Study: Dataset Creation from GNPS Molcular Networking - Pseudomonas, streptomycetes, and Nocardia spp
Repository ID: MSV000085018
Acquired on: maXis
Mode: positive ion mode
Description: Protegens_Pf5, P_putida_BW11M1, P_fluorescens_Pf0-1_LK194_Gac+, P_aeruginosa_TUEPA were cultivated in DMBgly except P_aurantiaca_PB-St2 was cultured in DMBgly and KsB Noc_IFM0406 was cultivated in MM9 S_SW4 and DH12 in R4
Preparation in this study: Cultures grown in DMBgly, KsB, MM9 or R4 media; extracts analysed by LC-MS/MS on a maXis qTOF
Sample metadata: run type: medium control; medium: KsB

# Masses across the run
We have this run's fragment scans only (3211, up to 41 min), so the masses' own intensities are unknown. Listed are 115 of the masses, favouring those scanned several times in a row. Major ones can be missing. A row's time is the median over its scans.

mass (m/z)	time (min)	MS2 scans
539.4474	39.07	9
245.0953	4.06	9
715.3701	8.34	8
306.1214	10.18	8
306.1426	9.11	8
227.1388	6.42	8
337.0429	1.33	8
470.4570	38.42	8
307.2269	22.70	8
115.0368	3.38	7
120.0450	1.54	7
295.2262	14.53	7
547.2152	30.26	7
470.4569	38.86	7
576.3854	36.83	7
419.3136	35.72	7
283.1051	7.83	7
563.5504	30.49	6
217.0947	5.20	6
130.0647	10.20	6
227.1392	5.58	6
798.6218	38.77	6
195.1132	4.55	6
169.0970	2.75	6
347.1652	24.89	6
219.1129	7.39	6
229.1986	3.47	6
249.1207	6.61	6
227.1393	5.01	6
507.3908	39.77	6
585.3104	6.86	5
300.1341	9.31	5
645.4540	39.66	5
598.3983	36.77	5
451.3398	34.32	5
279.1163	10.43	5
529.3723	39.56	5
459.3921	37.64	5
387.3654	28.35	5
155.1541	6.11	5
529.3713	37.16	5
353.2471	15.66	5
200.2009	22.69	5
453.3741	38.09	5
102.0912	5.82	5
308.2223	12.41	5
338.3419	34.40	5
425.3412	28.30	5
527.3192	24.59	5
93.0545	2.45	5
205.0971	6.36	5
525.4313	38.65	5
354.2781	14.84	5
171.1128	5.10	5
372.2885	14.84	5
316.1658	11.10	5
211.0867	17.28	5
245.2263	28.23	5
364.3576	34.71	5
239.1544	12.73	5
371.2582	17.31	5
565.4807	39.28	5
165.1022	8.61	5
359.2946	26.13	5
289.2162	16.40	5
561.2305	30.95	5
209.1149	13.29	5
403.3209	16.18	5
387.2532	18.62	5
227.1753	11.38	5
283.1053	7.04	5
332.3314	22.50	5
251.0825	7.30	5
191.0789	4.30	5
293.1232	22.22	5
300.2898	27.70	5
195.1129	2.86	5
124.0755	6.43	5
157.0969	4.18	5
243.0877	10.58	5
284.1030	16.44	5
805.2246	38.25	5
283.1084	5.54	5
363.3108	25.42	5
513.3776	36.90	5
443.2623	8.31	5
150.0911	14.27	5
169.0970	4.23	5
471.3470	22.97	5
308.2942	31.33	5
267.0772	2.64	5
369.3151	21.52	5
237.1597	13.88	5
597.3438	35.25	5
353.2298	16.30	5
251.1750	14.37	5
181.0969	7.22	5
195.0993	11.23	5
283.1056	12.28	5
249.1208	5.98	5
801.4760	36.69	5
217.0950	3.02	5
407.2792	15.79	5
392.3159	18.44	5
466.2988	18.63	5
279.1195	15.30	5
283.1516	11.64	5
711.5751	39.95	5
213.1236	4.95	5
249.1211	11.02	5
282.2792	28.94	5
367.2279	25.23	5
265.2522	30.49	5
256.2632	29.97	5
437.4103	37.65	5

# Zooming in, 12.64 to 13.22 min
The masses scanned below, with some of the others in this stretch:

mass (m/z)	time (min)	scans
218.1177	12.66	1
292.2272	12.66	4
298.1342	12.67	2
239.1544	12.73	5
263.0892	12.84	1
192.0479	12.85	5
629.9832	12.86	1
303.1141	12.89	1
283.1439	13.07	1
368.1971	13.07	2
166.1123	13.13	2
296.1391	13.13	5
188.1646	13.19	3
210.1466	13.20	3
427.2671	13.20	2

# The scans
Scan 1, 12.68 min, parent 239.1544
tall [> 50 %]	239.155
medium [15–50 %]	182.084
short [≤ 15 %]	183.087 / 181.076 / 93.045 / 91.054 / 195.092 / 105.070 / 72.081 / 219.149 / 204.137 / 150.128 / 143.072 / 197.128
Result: Ion formula C16H19N2+; adduct and structure open. (p = 1.00).
Peak formulas, by exact mass:
- 72.081 = C4H10N+
- 91.054 = C7H7+
- 93.045 = C5H5N2+
- 105.070 = C8H9+
- 150.128 = C10H16N+ (C6H3N lost)
- 181.076 = C12H9N2+ (C4H10 lost)
- 182.084 = C12H10N2+•
- 195.092 = C13H11N2+ (C3H8 lost)
- 239.155 = C16H19N2+ (precursor)

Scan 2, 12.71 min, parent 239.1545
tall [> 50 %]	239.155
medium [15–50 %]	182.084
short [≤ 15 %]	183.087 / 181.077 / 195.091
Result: Ion formula C16H19N2+; adduct and structure open. (p = 1.00).
Peak formulas, by exact mass:
- 181.077 = C12H9N2+ (C4H10 lost)
- 182.084 = C12H10N2+•
- 195.091 = C13H11N2+ (C3H8 lost)
- 239.155 = C16H19N2+ (precursor)

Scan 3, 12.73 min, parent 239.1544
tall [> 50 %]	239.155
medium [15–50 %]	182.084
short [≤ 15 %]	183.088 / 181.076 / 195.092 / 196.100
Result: Ion formula C16H19N2+; adduct and structure open. (p = 1.00).
Peak formulas, by exact mass:
- 181.076 = C12H9N2+ (C4H10 lost)
- 182.084 = C12H10N2+•
- 195.092 = C13H11N2+ (C3H8 lost)
- 239.155 = C16H19N2+ (precursor)

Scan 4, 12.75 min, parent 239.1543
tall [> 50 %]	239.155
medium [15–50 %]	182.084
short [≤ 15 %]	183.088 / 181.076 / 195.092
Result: Ion formula C16H19N2+; adduct and structure open. (p = 1.00).
Peak formulas, by exact mass:
- 181.076 = C12H9N2+ (C4H10 lost)
- 182.084 = C12H10N2+•
- 195.092 = C13H11N2+ (C3H8 lost)
- 239.155 = C16H19N2+ (precursor)

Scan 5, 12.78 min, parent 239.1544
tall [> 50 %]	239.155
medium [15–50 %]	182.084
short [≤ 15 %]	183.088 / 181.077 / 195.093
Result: Ion formula C16H19N2+; adduct and structure open. (p = 1.00).
Peak formulas, by exact mass:
- 181.077 = C12H9N2+ (C4H10 lost)
- 182.084 = C12H10N2+•
- 195.093 = C13H11N2+ (C3H8 lost)
- 239.155 = C16H19N2+ (precursor)

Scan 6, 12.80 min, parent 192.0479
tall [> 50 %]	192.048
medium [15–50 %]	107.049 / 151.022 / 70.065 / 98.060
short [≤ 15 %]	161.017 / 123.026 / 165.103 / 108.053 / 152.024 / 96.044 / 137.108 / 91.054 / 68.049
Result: Ion formula C10H10NOS+; adduct and structure open. (p = 0.99).
Peak formulas, by exact mass:
- 68.049 = C4H6N+
- 91.054 = C7H7+
- 96.044 = C5H6NO+ (C5H4S lost)
- 107.049 = C7H7O+ (C3H3NS lost)
- 123.026 = C7H7S+ (C3H3NO lost)
- 151.022 = C8H7OS+ (C2H3N lost)
- 192.048 = C10H10NOS+ (precursor)

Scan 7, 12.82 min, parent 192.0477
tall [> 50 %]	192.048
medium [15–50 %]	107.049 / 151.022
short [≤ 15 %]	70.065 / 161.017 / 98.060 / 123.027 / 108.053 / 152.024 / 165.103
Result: Ion formula C10H10NOS+; adduct and structure open. (p = 0.99).
Peak formulas, by exact mass:
- 107.049 = C7H7O+ (C3H3NS lost)
- 123.027 = C7H7S+ (C3H3NO lost)
- 151.022 = C8H7OS+ (C2H3N lost)
- 192.048 = C10H10NOS+ (precursor)

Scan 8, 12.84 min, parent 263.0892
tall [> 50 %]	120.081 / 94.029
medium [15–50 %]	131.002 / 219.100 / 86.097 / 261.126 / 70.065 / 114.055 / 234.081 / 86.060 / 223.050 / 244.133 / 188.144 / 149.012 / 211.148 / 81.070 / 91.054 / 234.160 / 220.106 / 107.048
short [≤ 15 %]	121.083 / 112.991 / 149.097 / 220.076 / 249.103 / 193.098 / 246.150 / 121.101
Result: Precursor loses CO2 to 219.100. Small ions: 149.097 C10H13O+, 121.101 C9H13+, 120.081 C8H10N+, 114.055 C5H8NO2+, 94.029 C5H4NO+, 91.054 C7H7+, 86.097 C5H12N+, 86.060 C4H8NO+, 81.070 C6H9+, 70.065 C4H8N+. Formula: undetermined. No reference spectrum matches.

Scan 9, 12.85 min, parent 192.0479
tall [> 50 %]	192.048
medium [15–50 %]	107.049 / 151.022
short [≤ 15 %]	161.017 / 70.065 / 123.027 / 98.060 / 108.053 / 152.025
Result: Ion formula C10H10NOS+; adduct and structure open. (p = 0.99).
Peak formulas, by exact mass:
- 107.049 = C7H7O+ (C3H3NS lost)
- 123.027 = C7H7S+ (C3H3NO lost)
- 151.022 = C8H7OS+ (C2H3N lost)
- 192.048 = C10H10NOS+ (precursor)

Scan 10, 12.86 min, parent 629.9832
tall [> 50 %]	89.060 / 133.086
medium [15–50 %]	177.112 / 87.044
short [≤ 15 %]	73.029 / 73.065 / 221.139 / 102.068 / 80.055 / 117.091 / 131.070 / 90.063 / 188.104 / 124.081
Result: Small ions: 133.086 C6H13O3+, 117.091 C6H13O2+, 89.060 C4H9O2+, 87.044 C4H7O2+, 73.029 C3H5O2+. Formula: undetermined. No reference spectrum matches.

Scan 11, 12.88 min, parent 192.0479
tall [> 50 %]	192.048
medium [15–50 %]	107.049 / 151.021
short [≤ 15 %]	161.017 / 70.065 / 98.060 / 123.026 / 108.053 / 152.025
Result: Ion formula C10H10NOS+; adduct and structure open. (p = 0.99).
Peak formulas, by exact mass:
- 107.049 = C7H7O+ (C3H3NS lost)
- 123.026 = C7H7S+ (C3H3NO lost)
- 151.021 = C8H7OS+ (C2H3N lost)
- 192.048 = C10H10NOS+ (precursor)

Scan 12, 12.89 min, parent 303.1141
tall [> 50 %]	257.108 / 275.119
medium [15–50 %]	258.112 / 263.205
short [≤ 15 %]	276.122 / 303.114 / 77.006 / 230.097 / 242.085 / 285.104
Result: Ion C19H15N2O2+, likely [M+H]+ of C19H14N2O2; structure open. (p = 0.95).
Peak formulas, by exact mass:
- 230.097 = C17H12N+ (C2H3NO2 lost)
- 257.108 = C18H13N2+ (CH2O2 lost)
- 275.119 = C18H15N2O+ (CO lost)
- 285.104 = C19H13N2O+ (H2O lost)
- 303.114 = C19H15N2O2+ (precursor)
Possible structures for C19H14N2O2 [M+H]+ (probability):
- 1-(2-methylphenyl)-9H-pyrido[3,4-b]indole-3-carboxylic acid, Cc1ccccc1-c1nc(C(=O)O)cc2c1[nH]c1ccccc12 (34%)
- 1-(3-methylphenyl)-9H-pyrido[3,4-b]indole-3-carboxylic acid, Cc1cccc(-c2nc(C(=O)O)cc3c2[nH]c2ccccc23)c1 (18%)
- 1-(4-methylphenyl)-9H-pyrido[3,4-b]indole-3-carboxylic acid, Cc1ccc(-c2nc(C(=O)O)cc3c2[nH]c2ccccc23)cc1 (15%)
- 1-benzyl-9H-pyrido[3,4-b]indole-3-carboxylic acid, O=C(O)c1cc2c([nH]c3ccccc32)c(Cc2ccccc2)n1 (5%)
- 6-methyl-4-phenyl-9H-pyrido[3,4-b]indole-3-carboxylic acid, Cc1ccc2[nH]c3cnc(C(=O)O)c(-c4ccccc4)c3c2c1 (3%)
- none of these (25%)

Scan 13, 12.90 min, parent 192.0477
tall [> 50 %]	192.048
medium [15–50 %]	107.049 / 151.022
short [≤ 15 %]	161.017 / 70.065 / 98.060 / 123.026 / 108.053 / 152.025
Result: Ion formula C10H10NOS+; adduct and structure open. (p = 0.99).
Peak formulas, by exact mass:
- 107.049 = C7H7O+ (C3H3NS lost)
- 123.026 = C7H7S+ (C3H3NO lost)
- 151.022 = C8H7OS+ (C2H3N lost)
- 192.048 = C10H10NOS+ (precursor)

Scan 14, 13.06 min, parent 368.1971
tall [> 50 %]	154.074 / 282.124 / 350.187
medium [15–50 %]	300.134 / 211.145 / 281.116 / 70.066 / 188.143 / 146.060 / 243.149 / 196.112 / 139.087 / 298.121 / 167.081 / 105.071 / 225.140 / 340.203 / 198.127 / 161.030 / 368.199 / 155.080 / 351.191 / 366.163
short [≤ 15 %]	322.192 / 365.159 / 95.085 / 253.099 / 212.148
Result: Ion formula C21H26N3O3+; adduct and structure open. (p = 0.99).
Peak formulas, by exact mass:
- 70.066 = C4H8N+
- 95.085 = C7H11+
- 105.071 = C8H9+
- 139.087 = C7H11N2O+
- 146.060 = C9H8NO+
- 154.074 = C7H10N2O2+•
- 167.081 = C8H11N2O2+
- 188.143 = C13H18N+
- 196.112 = C14H14N+
- 198.127 = C14H16N+
- 211.145 = C11H19N2O2+
- 225.140 = C15H17N2+
- 243.149 = C15H19N2O+
- 281.116 = C16H15N3O2+•
- 282.124 = C16H16N3O2+ (C5H10O lost)
- 298.121 = C16H16N3O3+ (C5H10 lost)
- 300.134 = C16H18N3O3+ (C5H8 lost)
- 322.192 = C20H24N3O+ (CH2O2 lost)
- 340.203 = C20H26N3O2+ (CO lost)
- 350.187 = C21H24N3O2+ (H2O lost)
- 368.199 = C21H26N3O3+ (precursor)

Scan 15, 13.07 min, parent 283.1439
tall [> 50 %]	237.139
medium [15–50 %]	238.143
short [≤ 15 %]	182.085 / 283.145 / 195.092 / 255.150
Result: Ion C17H19N2O2+, likely [M+H]+ of C17H18N2O2; structure open. (p = 0.97).
Peak formulas, by exact mass:
- 182.085 = C12H10N2+•
- 195.092 = C13H11N2+ (C4H8O2 lost)
- 237.139 = C16H17N2+ (CH2O2 lost)
- 255.150 = C16H19N2O+ (CO lost)
- 283.145 = C17H19N2O2+ (precursor)
Possible structures for C17H18N2O2 [M+H]+ (probability):
- CC12CCC(C(=O)O)(c3nc4ccccc4nc31)C2(C)C (50%)
- 4-pentyl-9H-pyrido[3,4-b]indole-3-carboxylic acid, CCCCCc1c(C(=O)O)ncc2[nH]c3ccccc3c12 (3%)
- CCCCCc1nc(C(=O)O)cc2c1[nH]c1ccccc12 (in silico) (3%)
- none of these (44%)

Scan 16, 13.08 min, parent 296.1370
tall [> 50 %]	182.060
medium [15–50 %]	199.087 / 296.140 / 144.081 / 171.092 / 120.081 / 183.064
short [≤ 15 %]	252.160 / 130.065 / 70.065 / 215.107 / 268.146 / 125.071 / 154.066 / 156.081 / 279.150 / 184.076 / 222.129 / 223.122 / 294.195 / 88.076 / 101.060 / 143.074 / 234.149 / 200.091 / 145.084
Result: Small ions: 171.092 C11H11N2+, 156.081 C11H10N+, 144.081 C10H10N+, 130.065 C9H8N+, 120.081 C8H10N+, 70.065 C4H8N+. Formula: undetermined. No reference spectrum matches.

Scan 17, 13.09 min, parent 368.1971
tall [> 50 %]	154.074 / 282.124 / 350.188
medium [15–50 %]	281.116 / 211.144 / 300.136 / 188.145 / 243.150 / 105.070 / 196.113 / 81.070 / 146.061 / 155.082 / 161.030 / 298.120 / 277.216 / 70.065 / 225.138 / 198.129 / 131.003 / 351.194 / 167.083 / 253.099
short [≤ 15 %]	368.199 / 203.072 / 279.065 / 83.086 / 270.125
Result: Ion formula C21H26N3O3+; adduct and structure open. (p = 0.99).
Peak formulas, by exact mass:
- 70.065 = C4H8N+
- 81.070 = C6H9+
- 83.086 = C6H11+
- 105.070 = C8H9+
- 146.061 = C9H8NO+
- 154.074 = C7H10N2O2+•
- 155.082 = C7H11N2O2+
- 188.145 = C13H18N+
- 196.113 = C14H14N+
- 198.129 = C14H16N+
- 203.072 = C12H11O3+
- 211.144 = C11H19N2O2+
- 225.138 = C15H17N2+
- 243.150 = C15H19N2O+
- 253.099 = C15H13N2O2+
- 281.116 = C16H15N3O2+•
- 282.124 = C16H16N3O2+ (C5H10O lost)
- 298.120 = C16H16N3O3+ (C5H10 lost)
- 300.136 = C16H18N3O3+ (C5H8 lost)
- 350.188 = C21H24N3O2+ (H2O lost)
- 368.199 = C21H26N3O3+ (precursor)

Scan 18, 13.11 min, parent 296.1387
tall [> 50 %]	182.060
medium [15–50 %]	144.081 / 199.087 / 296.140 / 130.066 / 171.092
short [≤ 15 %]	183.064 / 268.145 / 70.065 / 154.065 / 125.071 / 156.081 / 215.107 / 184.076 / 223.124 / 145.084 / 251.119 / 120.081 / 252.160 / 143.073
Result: Ion formula C17H18N3O2+; adduct and structure open. (p = 1.00).
Peak formulas, by exact mass:
- 70.065 = C4H8N+
- 120.081 = C8H10N+
- 125.071 = C6H9N2O+
- 130.066 = C9H8N+
- 144.081 = C10H10N+
- 154.065 = C11H8N+
- 156.081 = C11H10N+
- 171.092 = C11H11N2+
- 182.060 = C12H8NO+
- 184.076 = C12H10NO+
- 199.087 = C12H11N2O+ (C5H7NO lost)
- 215.107 = C14H15O2+ (C3H3N3 lost)
- 223.124 = C15H15N2+ (C2H3NO2 lost)
- 251.119 = C16H15N2O+ (CH3NO lost)
- 268.145 = C16H18N3O+ (CO lost)
- 296.140 = C17H18N3O2+ (precursor)

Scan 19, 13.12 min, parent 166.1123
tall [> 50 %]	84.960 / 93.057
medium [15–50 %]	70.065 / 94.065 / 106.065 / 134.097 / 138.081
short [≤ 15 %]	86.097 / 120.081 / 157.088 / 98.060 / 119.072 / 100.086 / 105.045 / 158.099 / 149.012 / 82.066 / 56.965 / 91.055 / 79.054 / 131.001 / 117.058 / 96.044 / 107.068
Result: Precursor loses C2H4 to 138.081. Small ions: 134.097 C9H12N+, 120.081 C8H10N+, 106.065 C7H8N+, 91.055 C7H7+, 86.097 C5H12N+. Formula: undetermined. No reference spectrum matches.

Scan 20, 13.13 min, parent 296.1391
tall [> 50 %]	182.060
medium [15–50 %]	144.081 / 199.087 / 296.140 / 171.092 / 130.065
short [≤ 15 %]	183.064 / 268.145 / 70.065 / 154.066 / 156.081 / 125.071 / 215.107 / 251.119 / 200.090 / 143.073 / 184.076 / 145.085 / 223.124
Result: Ion formula C17H18N3O2+; adduct and structure open. (p = 1.00).
Peak formulas, by exact mass:
- 70.065 = C4H8N+
- 125.071 = C6H9N2O+
- 130.065 = C9H8N+
- 144.081 = C10H10N+
- 154.066 = C11H8N+
- 156.081 = C11H10N+
- 171.092 = C11H11N2+
- 182.060 = C12H8NO+
- 184.076 = C12H10NO+
- 199.087 = C12H11N2O+ (C5H7NO lost)
- 215.107 = C14H15O2+ (C3H3N3 lost)
- 223.124 = C15H15N2+ (C2H3NO2 lost)
- 251.119 = C16H15N2O+ (CH3NO lost)
- 268.145 = C16H18N3O+ (CO lost)
- 296.140 = C17H18N3O2+ (precursor)

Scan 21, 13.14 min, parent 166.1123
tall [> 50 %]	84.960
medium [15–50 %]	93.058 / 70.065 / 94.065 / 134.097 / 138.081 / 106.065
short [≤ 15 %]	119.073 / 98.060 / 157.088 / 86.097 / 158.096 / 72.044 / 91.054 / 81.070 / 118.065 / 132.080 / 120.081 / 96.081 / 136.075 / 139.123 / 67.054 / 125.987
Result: Precursor loses C2H4 to 138.081. Small ions: 120.081 C8H10N+, 86.097 C5H12N+. Formula: undetermined. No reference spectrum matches.

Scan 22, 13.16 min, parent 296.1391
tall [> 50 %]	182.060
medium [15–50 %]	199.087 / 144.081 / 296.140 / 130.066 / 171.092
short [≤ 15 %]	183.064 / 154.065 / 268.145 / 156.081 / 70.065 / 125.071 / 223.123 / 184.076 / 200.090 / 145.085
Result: Ion formula C17H18N3O2+; adduct and structure open. (p = 1.00).
Peak formulas, by exact mass:
- 70.065 = C4H8N+
- 125.071 = C6H9N2O+
- 130.066 = C9H8N+
- 144.081 = C10H10N+
- 154.065 = C11H8N+
- 156.081 = C11H10N+
- 171.092 = C11H11N2+
- 182.060 = C12H8NO+
- 184.076 = C12H10NO+
- 199.087 = C12H11N2O+ (C5H7NO lost)
- 223.123 = C15H15N2+ (C2H3NO2 lost)
- 268.145 = C16H18N3O+ (CO lost)
- 296.140 = C17H18N3O2+ (precursor)

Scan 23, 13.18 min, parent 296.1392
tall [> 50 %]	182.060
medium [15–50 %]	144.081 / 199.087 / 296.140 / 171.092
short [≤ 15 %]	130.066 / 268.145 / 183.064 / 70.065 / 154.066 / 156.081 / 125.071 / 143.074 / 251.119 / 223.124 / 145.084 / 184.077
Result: Ion C17H18N3O2+, likely [M+H]+ of C17H17N3O2; structure open. (p = 0.96).
Peak formulas, by exact mass:
- 70.065 = C4H8N+
- 125.071 = C6H9N2O+
- 130.066 = C9H8N+
- 144.081 = C10H10N+
- 154.066 = C11H8N+
- 156.081 = C11H10N+
- 171.092 = C11H11N2+
- 182.060 = C12H8NO+
- 184.077 = C12H10NO+
- 199.087 = C12H11N2O+ (C5H7NO lost)
- 223.124 = C15H15N2+ (C2H3NO2 lost)
- 251.119 = C16H15N2O+ (CH3NO lost)
- 268.145 = C16H18N3O+ (CO lost)
- 296.140 = C17H18N3O2+ (precursor)
Possible structures for C17H17N3O2 [M+H]+ (probability):
- O=C1C2Cc3c([nH]c4ccccc34)CN2C(=O)C2CCCN12 (48%)
- Cc1[nH]c2ccccc2c1C=C1NC(=O)C2CCCN2C1=O (5%)
- O=C1C2Cc3c([nH]c4ccccc34)CN2C(=O)CN1C1CC1 (4%)
- none of these (43%)

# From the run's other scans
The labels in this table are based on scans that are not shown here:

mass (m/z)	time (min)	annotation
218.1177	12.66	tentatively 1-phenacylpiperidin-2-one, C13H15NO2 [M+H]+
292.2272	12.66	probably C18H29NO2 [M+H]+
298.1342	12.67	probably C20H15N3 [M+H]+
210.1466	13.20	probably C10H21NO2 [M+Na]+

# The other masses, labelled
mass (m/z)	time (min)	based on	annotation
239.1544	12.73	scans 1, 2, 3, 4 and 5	C16H19N2+
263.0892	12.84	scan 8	unknown
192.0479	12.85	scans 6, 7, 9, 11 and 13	C10H10NOS+
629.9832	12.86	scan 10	unknown
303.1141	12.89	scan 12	probably C19H14N2O2 [M+H]+
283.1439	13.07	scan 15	probably C17H18N2O2 [M+H]+
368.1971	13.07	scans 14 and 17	C21H26N3O3+
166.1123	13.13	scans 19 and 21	unknown
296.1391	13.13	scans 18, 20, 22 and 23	probably C17H17N3O2 [M+H]+
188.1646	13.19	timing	probably [M+H]+ of the molecule that gives 210.1466 (C10H21NO2)
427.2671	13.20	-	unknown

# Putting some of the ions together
- At 13.20 min, 2 masses probably come from one molecule, C10H21NO2: 210.1466 [M+Na]+ and 188.1646 [M+H]+.